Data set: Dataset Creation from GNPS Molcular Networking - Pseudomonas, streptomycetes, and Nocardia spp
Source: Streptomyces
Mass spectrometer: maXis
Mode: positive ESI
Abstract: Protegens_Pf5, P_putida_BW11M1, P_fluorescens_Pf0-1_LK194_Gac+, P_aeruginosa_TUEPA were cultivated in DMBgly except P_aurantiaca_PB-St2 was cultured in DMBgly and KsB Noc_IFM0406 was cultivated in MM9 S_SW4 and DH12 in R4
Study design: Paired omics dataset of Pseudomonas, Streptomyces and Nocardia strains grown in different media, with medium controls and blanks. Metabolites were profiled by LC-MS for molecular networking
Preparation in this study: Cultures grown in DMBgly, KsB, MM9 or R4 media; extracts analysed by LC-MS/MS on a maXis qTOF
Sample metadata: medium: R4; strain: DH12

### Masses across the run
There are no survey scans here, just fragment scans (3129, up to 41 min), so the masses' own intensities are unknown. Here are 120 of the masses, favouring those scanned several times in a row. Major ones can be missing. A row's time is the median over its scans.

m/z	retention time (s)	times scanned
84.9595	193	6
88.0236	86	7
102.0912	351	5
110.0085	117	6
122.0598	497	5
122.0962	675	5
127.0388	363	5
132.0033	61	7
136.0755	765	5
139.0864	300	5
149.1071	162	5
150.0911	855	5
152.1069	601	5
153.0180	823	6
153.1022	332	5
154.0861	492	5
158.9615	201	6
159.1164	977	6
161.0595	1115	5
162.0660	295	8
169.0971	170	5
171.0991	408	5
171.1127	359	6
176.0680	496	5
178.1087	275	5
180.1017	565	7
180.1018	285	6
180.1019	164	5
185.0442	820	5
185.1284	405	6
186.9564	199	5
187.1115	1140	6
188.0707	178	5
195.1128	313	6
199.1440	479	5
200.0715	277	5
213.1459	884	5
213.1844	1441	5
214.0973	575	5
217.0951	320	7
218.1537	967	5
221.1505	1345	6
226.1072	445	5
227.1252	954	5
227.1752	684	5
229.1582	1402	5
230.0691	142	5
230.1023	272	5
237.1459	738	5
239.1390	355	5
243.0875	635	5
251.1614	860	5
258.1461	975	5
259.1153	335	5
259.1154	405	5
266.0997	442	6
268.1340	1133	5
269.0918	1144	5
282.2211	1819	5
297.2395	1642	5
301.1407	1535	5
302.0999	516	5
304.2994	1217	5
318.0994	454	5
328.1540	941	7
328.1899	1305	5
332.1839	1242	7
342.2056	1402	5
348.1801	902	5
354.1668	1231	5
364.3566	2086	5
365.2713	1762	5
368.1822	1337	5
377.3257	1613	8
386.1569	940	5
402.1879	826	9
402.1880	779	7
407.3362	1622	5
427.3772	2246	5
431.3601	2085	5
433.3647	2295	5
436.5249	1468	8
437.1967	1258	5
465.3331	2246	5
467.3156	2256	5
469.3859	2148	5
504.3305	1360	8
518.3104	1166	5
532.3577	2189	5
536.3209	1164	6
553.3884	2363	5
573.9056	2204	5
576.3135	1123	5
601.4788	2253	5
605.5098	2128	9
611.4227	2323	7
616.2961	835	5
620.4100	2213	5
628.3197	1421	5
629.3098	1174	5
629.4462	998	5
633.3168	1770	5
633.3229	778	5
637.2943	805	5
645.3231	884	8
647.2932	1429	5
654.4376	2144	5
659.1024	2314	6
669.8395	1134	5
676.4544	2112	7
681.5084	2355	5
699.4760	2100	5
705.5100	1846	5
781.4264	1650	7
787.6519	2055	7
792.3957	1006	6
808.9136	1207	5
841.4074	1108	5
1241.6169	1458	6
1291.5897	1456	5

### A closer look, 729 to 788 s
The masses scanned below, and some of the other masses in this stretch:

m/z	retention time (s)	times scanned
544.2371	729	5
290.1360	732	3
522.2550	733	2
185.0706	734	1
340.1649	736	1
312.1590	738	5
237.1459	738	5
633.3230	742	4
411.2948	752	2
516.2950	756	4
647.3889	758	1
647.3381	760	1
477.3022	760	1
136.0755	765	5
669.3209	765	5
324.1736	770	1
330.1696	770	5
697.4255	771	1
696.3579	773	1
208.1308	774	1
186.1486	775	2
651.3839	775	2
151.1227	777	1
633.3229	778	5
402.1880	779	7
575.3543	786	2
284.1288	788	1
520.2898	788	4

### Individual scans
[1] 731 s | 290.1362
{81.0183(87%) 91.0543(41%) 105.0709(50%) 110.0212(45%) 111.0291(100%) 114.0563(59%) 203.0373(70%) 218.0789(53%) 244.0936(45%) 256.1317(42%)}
Best ion formula, uncertain: C14H21NNaO4+.
Fragment ions:
- m/z 91.0543 C7H7+
- m/z 105.0709 C8H9+
- m/z 110.0212 C3H5NNaO2+
- m/z 218.0789 C10H13NNaO3+ (loss of C4H8O)
Structure candidates for C14H21NO4 [M+Na]+, most likely first:
- 0.25 3,5-diethoxycarbonyl-1,4-dihydrocollidine, CCOC(=O)C1=C(C)NC(C)=C(C(=O)OCC)C1C
- 0.75 none of these

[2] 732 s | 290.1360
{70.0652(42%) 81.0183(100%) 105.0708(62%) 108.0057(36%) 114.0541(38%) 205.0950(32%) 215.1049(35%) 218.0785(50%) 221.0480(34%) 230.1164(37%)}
Likely formula C14H21NO4 ([M+Na]+, ion C14H21NNaO4+).
Fragment ions:
- m/z 70.0652 C4H8N+
- m/z 105.0708 C8H9+
- m/z 108.0057 C3H3NNaO2+
- m/z 215.1049 C12H16NaO2+ (loss of C2H5NO2)
- m/z 218.0785 C10H13NNaO3+ (loss of C4H8O)
- m/z 230.1164 C12H17NNaO2+ (loss of C2H4O2)

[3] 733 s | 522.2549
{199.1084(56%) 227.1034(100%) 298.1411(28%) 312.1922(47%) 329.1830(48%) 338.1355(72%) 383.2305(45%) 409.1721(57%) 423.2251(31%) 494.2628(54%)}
Neutral losses: CO to 494.2628. Formula: undetermined. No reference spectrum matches.

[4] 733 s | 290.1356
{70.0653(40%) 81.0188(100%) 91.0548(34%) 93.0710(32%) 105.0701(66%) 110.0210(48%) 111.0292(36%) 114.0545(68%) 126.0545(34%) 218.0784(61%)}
Likely formula C14H21NO4 ([M+Na]+, ion C14H21NNaO4+).
Fragment ions:
- m/z 70.0653 C4H8N+
- m/z 91.0548 C7H7+
- m/z 93.0710 C7H9+
- m/z 105.0701 C8H9+
- m/z 110.0210 C3H5NNaO2+
- m/z 114.0545 C5H8NO2+
- m/z 126.0545 C6H8NO2+
- m/z 218.0784 C10H13NNaO3+ (loss of C4H8O)
Structure candidates for C14H21NO4 [M+Na]+, most likely first:
- 0.47 3,5-diethoxycarbonyl-1,4-dihydrocollidine, CCOC(=O)C1=C(C)NC(C)=C(C(=O)OCC)C1C
- 0.53 none of these

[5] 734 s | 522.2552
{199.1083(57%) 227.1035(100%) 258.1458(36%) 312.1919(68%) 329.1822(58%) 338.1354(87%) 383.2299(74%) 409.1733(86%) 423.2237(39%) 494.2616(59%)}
Neutral losses: CO to 494.2616. Formula: undetermined. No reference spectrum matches.

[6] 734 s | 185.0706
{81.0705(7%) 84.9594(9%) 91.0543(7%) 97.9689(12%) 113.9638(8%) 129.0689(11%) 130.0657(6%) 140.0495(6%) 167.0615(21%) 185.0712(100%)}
Likely formula C11H8N2O ([M+H]+, ion C11H9N2O+).

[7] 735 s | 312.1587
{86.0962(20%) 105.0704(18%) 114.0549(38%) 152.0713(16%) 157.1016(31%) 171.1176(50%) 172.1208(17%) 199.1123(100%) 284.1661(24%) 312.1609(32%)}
Ion formula C19H22NO3+; adduct and structure open.
Fragment ions:
- m/z 86.0962 C5H12N+
- m/z 105.0704 C8H9+
- m/z 114.0549 C5H8NO2+
- m/z 152.0713 C8H10NO2+
- m/z 157.1016 C12H13+
- m/z 171.1176 C13H15+
- m/z 199.1123 C14H15O+
- m/z 284.1661 C18H22NO2+ (loss of CO)
- m/z 312.1609 C19H22NO3+ (precursor)

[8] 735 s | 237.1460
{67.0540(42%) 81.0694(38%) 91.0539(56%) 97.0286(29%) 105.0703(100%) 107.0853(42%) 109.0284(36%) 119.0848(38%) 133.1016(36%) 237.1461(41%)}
Fragments with one fitting formula: 81.0694 C6H9+, 67.0540 C5H7+. Formula: undetermined. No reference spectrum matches.

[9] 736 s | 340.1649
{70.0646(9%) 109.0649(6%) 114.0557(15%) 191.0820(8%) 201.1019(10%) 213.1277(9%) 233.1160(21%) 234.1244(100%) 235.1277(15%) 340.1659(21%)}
Best ion formula, uncertain: C19H22N3O3+.
Fragment ions:
- m/z 70.0646 C4H8N+
- m/z 109.0649 C7H9O+
- m/z 114.0557 C5H8NO2+
- m/z 191.0820 C10H11N2O2+
- m/z 201.1019 C12H13N2O+
- m/z 213.1277 C15H17O+
- m/z 233.1160 C12H15N3O2+•
- m/z 234.1244 C12H16N3O2+
- m/z 340.1659 C19H22N3O3+ (precursor)

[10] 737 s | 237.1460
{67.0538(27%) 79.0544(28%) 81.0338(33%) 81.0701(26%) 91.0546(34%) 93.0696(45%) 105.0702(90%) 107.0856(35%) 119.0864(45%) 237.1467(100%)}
Fragments with one fitting formula: 81.0701 C6H9+, 67.0538 C5H7+. Formula: undetermined. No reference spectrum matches.

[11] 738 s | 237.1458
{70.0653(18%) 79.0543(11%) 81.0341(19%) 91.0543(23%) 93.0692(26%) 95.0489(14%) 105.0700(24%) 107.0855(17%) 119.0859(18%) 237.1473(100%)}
Fragments with one fitting formula: 70.0653 C4H8N+. Often a marker: 70.0653 (proline immonium); isomers are possible. Formula: undetermined. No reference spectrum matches.

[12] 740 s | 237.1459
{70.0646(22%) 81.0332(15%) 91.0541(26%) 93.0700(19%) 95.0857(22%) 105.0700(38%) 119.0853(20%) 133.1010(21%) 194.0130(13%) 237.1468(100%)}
Fragments with one fitting formula: 95.0857 C7H11+, 70.0646 C4H8N+. Often a marker: 70.0646 (proline immonium); isomers are possible. Formula: undetermined. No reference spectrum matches.

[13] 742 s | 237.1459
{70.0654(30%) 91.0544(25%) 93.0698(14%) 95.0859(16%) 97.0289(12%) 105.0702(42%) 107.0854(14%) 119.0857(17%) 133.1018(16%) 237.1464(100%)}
Fragments with one fitting formula: 95.0859 C7H11+, 70.0654 C4H8N+. Often a marker: 70.0654 (proline immonium); isomers are possible. Formula: undetermined. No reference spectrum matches.

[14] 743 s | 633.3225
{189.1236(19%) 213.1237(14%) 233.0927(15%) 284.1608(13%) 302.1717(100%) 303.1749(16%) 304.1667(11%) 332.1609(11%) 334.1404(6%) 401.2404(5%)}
Likely formula C30H44N6O9 ([M+H]+, ion C30H45N6O9+).
Fragment ions:
- m/z 189.1236 C8H17N2O3+
- m/z 213.1237 C10H17N2O3+
- m/z 233.0927 C12H13N2O3+
- m/z 284.1608 C13H22N3O4+
- m/z 302.1717 C13H24N3O5+
- m/z 304.1667 C16H22N3O3+
- m/z 332.1609 C17H22N3O4+
- m/z 334.1404 C16H20N3O5+
- m/z 401.2404 C18H33N4O6+

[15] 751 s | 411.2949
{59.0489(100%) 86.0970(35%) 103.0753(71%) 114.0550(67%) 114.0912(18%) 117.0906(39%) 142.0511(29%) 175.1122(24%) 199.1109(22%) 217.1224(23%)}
Fragments with one fitting formula: 114.0550 C5H8NO2+, 103.0753 C5H11O2+, 86.0970 C5H12N+, 59.0489 C3H7O+. Often a marker: 86.0970 (leucine or isoleucine immonium); isomers are possible. Formula: undetermined. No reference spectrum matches.

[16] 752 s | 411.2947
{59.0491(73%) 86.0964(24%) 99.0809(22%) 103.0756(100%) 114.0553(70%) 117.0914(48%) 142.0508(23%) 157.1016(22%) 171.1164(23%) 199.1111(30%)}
Fragments with one fitting formula: 157.1016 C12H13+, 117.0914 C6H13O2+, 114.0553 C5H8NO2+, 103.0756 C5H11O2+, 99.0809 C6H11O+, 86.0964 C5H12N+, 59.0491 C3H7O+. Often a marker: 86.0964 (leucine or isoleucine immonium); isomers are possible. Formula: undetermined. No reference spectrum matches.

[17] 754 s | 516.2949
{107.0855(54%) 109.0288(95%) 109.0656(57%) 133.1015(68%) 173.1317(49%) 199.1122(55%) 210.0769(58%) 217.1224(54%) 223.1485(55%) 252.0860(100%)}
Fragments with one fitting formula: 133.1015 C10H13+, 109.0656 C7H9O+, 109.0288 C6H5O2+, 107.0855 C8H11+. Formula: undetermined. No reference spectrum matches.

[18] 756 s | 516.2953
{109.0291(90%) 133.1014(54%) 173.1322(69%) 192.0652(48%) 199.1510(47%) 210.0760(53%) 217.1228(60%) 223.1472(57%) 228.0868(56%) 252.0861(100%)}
Fragments with one fitting formula: 173.1322 C13H17+, 133.1014 C10H13+, 109.0291 C6H5O2+. Formula: undetermined. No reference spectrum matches.

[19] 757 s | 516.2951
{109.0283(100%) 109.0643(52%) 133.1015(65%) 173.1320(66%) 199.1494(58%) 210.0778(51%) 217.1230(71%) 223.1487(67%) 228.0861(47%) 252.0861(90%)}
Fragments with one fitting formula: 133.1015 C10H13+. Formula: undetermined. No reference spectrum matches.

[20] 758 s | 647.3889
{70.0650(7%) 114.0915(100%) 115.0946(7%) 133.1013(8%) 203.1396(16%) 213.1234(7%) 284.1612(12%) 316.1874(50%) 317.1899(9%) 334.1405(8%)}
Fragments with one fitting formula: 133.1013 C10H13+, 114.0915 C6H12NO+, 70.0650 C4H8N+. Formula candidates: C35H55N2O9+ 0.25. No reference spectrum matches.

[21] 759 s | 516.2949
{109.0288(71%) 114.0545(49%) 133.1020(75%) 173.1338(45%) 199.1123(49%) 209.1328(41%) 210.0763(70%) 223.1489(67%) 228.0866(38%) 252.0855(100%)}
Fragments with one fitting formula: 133.1020 C10H13+, 114.0545 C5H8NO2+, 109.0288 C6H5O2+. Formula: undetermined. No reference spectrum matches.

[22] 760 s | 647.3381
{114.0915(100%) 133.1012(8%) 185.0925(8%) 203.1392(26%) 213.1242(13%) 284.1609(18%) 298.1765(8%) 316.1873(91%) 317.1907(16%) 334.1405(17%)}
Fragments with one fitting formula: 133.1012 C10H13+, 114.0915 C6H12NO+. Formula: undetermined. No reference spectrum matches.

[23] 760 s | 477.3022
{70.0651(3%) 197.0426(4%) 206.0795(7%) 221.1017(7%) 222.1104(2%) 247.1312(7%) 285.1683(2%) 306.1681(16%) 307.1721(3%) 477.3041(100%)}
Fragments with one fitting formula: 70.0651 C4H8N+. Often a marker: 70.0651 (proline immonium); isomers are possible. Formula: undetermined. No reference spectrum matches.

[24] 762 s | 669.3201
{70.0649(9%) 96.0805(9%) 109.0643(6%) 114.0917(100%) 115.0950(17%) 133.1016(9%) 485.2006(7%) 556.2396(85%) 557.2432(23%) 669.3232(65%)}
Fragments with one fitting formula: 133.1016 C10H13+, 114.0917 C6H12NO+, 96.0805 C6H10N+, 70.0649 C4H8N+. Formula: undetermined. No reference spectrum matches.

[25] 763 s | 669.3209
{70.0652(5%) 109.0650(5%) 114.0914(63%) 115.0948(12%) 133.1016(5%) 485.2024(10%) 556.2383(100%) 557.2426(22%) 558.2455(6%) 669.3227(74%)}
Fragments with one fitting formula: 133.1016 C10H13+, 114.0914 C6H12NO+, 109.0650 C7H9O+. Formula: undetermined. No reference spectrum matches.

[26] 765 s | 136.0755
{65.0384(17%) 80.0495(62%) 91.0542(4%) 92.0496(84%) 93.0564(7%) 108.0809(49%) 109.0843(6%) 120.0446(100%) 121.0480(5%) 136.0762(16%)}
Ion formula C8H10NO+; adduct and structure open.
Fragment ions:
- m/z 65.0384 C5H5+ (loss of C3H5NO)
- m/z 80.0495 C5H6N+ (loss of C3H4O)
- m/z 91.0542 C7H7+ (loss of CH3NO)
- m/z 92.0496 C6H6N+ (loss of C2H4O)
- m/z 108.0809 C7H10N+ (loss of CO)
- m/z 120.0446 C7H6NO+ (loss of CH4)
- m/z 136.0762 C8H10NO+ (precursor)

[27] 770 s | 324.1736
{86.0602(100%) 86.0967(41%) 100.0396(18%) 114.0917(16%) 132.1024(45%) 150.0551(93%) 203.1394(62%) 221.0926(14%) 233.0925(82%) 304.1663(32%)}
Fragments with one fitting formula: 132.1024 C6H14NO2+, 114.0917 C6H12NO+, 100.0396 C4H6NO2+, 86.0967 C5H12N+, 86.0602 C4H8NO+. Often a marker: 86.0967 (leucine or isoleucine immonium); isomers are possible. Formula: undetermined. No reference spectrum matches.

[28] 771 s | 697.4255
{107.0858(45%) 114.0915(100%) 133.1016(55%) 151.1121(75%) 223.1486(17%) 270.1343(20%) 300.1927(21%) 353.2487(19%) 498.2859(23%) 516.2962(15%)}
Fragments with one fitting formula: 151.1121 C10H15O+, 133.1016 C10H13+, 114.0915 C6H12NO+, 107.0858 C8H11+. Formula: undetermined. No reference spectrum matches.

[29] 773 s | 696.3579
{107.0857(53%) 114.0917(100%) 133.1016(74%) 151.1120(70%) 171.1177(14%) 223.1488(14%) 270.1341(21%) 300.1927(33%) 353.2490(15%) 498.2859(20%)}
Formula candidates: C35H54NO13+ 0.58. Assuming C35H54NO13+: peaks explained: 498.2859 C29H40NO6+, 353.2490 C24H33O2+, 270.1341 C13H20NO5+, 223.1488 C17H19+, 171.1177 C13H15+, 151.1120 C10H15O+, 133.1016 C10H13+, 107.0857 C8H11+. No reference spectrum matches.

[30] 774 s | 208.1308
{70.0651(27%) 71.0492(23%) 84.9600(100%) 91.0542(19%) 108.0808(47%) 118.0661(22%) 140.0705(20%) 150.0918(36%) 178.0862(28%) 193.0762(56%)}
Ion formula C10H19NNaO2+; adduct and structure open. Another ion of the same compound would help confirm this.

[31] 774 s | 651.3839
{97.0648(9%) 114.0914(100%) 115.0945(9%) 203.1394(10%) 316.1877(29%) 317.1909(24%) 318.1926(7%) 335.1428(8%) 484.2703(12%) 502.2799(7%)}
Fragments with one fitting formula: 114.0914 C6H12NO+, 97.0648 C6H9O+. Formula: undetermined. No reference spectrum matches.

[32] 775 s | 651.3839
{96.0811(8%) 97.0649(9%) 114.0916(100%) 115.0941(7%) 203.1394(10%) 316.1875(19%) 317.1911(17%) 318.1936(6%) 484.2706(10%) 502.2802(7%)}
Fragments with one fitting formula: 114.0916 C6H12NO+, 97.0649 C6H9O+, 96.0811 C6H10N+. Formula candidates: C34H55N2O10+ 0.11. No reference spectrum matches.

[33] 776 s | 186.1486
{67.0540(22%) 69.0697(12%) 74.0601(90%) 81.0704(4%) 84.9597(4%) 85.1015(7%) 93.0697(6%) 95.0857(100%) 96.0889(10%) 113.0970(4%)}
Likely formula C10H19NO2 ([M+H]+, ion C10H20NO2+).
Fragment ions:
- m/z 67.0540 C5H7+
- m/z 69.0697 C5H9+
- m/z 74.0601 C3H8NO+
- m/z 85.1015 C6H13+
- m/z 93.0697 C7H9+
- m/z 95.0857 C7H11+ (loss of C3H9NO2)

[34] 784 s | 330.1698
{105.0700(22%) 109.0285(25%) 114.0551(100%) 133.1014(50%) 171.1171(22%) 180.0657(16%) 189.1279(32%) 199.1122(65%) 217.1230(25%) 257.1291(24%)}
Likely formula C19H23NO4 ([M+H]+, ion C19H24NO4+).
Fragment ions:
- m/z 105.0700 C8H9+
- m/z 109.0285 C6H5O2+
- m/z 114.0551 C5H8NO2+
- m/z 133.1014 C10H13+
- m/z 171.1171 C13H15+
- m/z 180.0657 C9H10NO3+
- m/z 189.1279 C13H17O+
- m/z 199.1122 C14H15O+
- m/z 217.1230 C14H17O2+

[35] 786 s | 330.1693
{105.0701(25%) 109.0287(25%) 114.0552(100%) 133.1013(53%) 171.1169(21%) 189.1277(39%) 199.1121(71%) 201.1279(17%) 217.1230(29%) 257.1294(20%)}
Likely formula C19H23NO4 ([M+H]+, ion C19H24NO4+).
Fragment ions:
- m/z 105.0701 C8H9+
- m/z 109.0287 C6H5O2+
- m/z 114.0552 C5H8NO2+
- m/z 133.1013 C10H13+
- m/z 171.1169 C13H15+
- m/z 189.1277 C13H17O+
- m/z 199.1121 C14H15O+
- m/z 201.1279 C14H17O+
- m/z 217.1230 C14H17O2+

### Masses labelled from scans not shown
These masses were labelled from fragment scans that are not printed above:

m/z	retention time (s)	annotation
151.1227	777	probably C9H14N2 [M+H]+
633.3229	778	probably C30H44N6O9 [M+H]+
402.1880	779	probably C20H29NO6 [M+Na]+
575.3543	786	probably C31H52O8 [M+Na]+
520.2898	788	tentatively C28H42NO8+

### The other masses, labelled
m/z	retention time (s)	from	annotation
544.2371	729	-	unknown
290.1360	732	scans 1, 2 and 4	probably C14H21NO4 [M+Na]+
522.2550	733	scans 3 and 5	unknown
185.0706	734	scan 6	probably C11H8N2O [M+H]+
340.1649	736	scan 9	tentatively C19H22N3O3+
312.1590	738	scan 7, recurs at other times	C19H22NO3+ (perhaps background, or a peak's tail)
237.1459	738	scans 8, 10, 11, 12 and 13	unknown
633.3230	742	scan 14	probably C30H44N6O9 [M+H]+
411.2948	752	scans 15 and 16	unknown
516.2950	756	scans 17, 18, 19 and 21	unknown
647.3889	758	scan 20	unknown
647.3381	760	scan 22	unknown
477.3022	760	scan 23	unknown
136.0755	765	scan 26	C8H10NO+
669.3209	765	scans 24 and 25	unknown
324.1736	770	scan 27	unknown
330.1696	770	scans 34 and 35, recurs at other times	probably C19H23NO4 [M+H]+ (perhaps background, or a peak's tail)
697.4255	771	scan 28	unknown
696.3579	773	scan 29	unknown
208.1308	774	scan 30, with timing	probably [M+Na]+ of the molecule that gives 186.1486 (C10H19NO2)
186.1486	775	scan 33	probably C10H19NO2 [M+H]+
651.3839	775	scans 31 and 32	unknown
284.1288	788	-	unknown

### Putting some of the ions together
- At 775 s, 2 masses probably come from one molecule, C10H19NO2: 186.1486 [M+H]+ and 208.1308 [M+Na]+.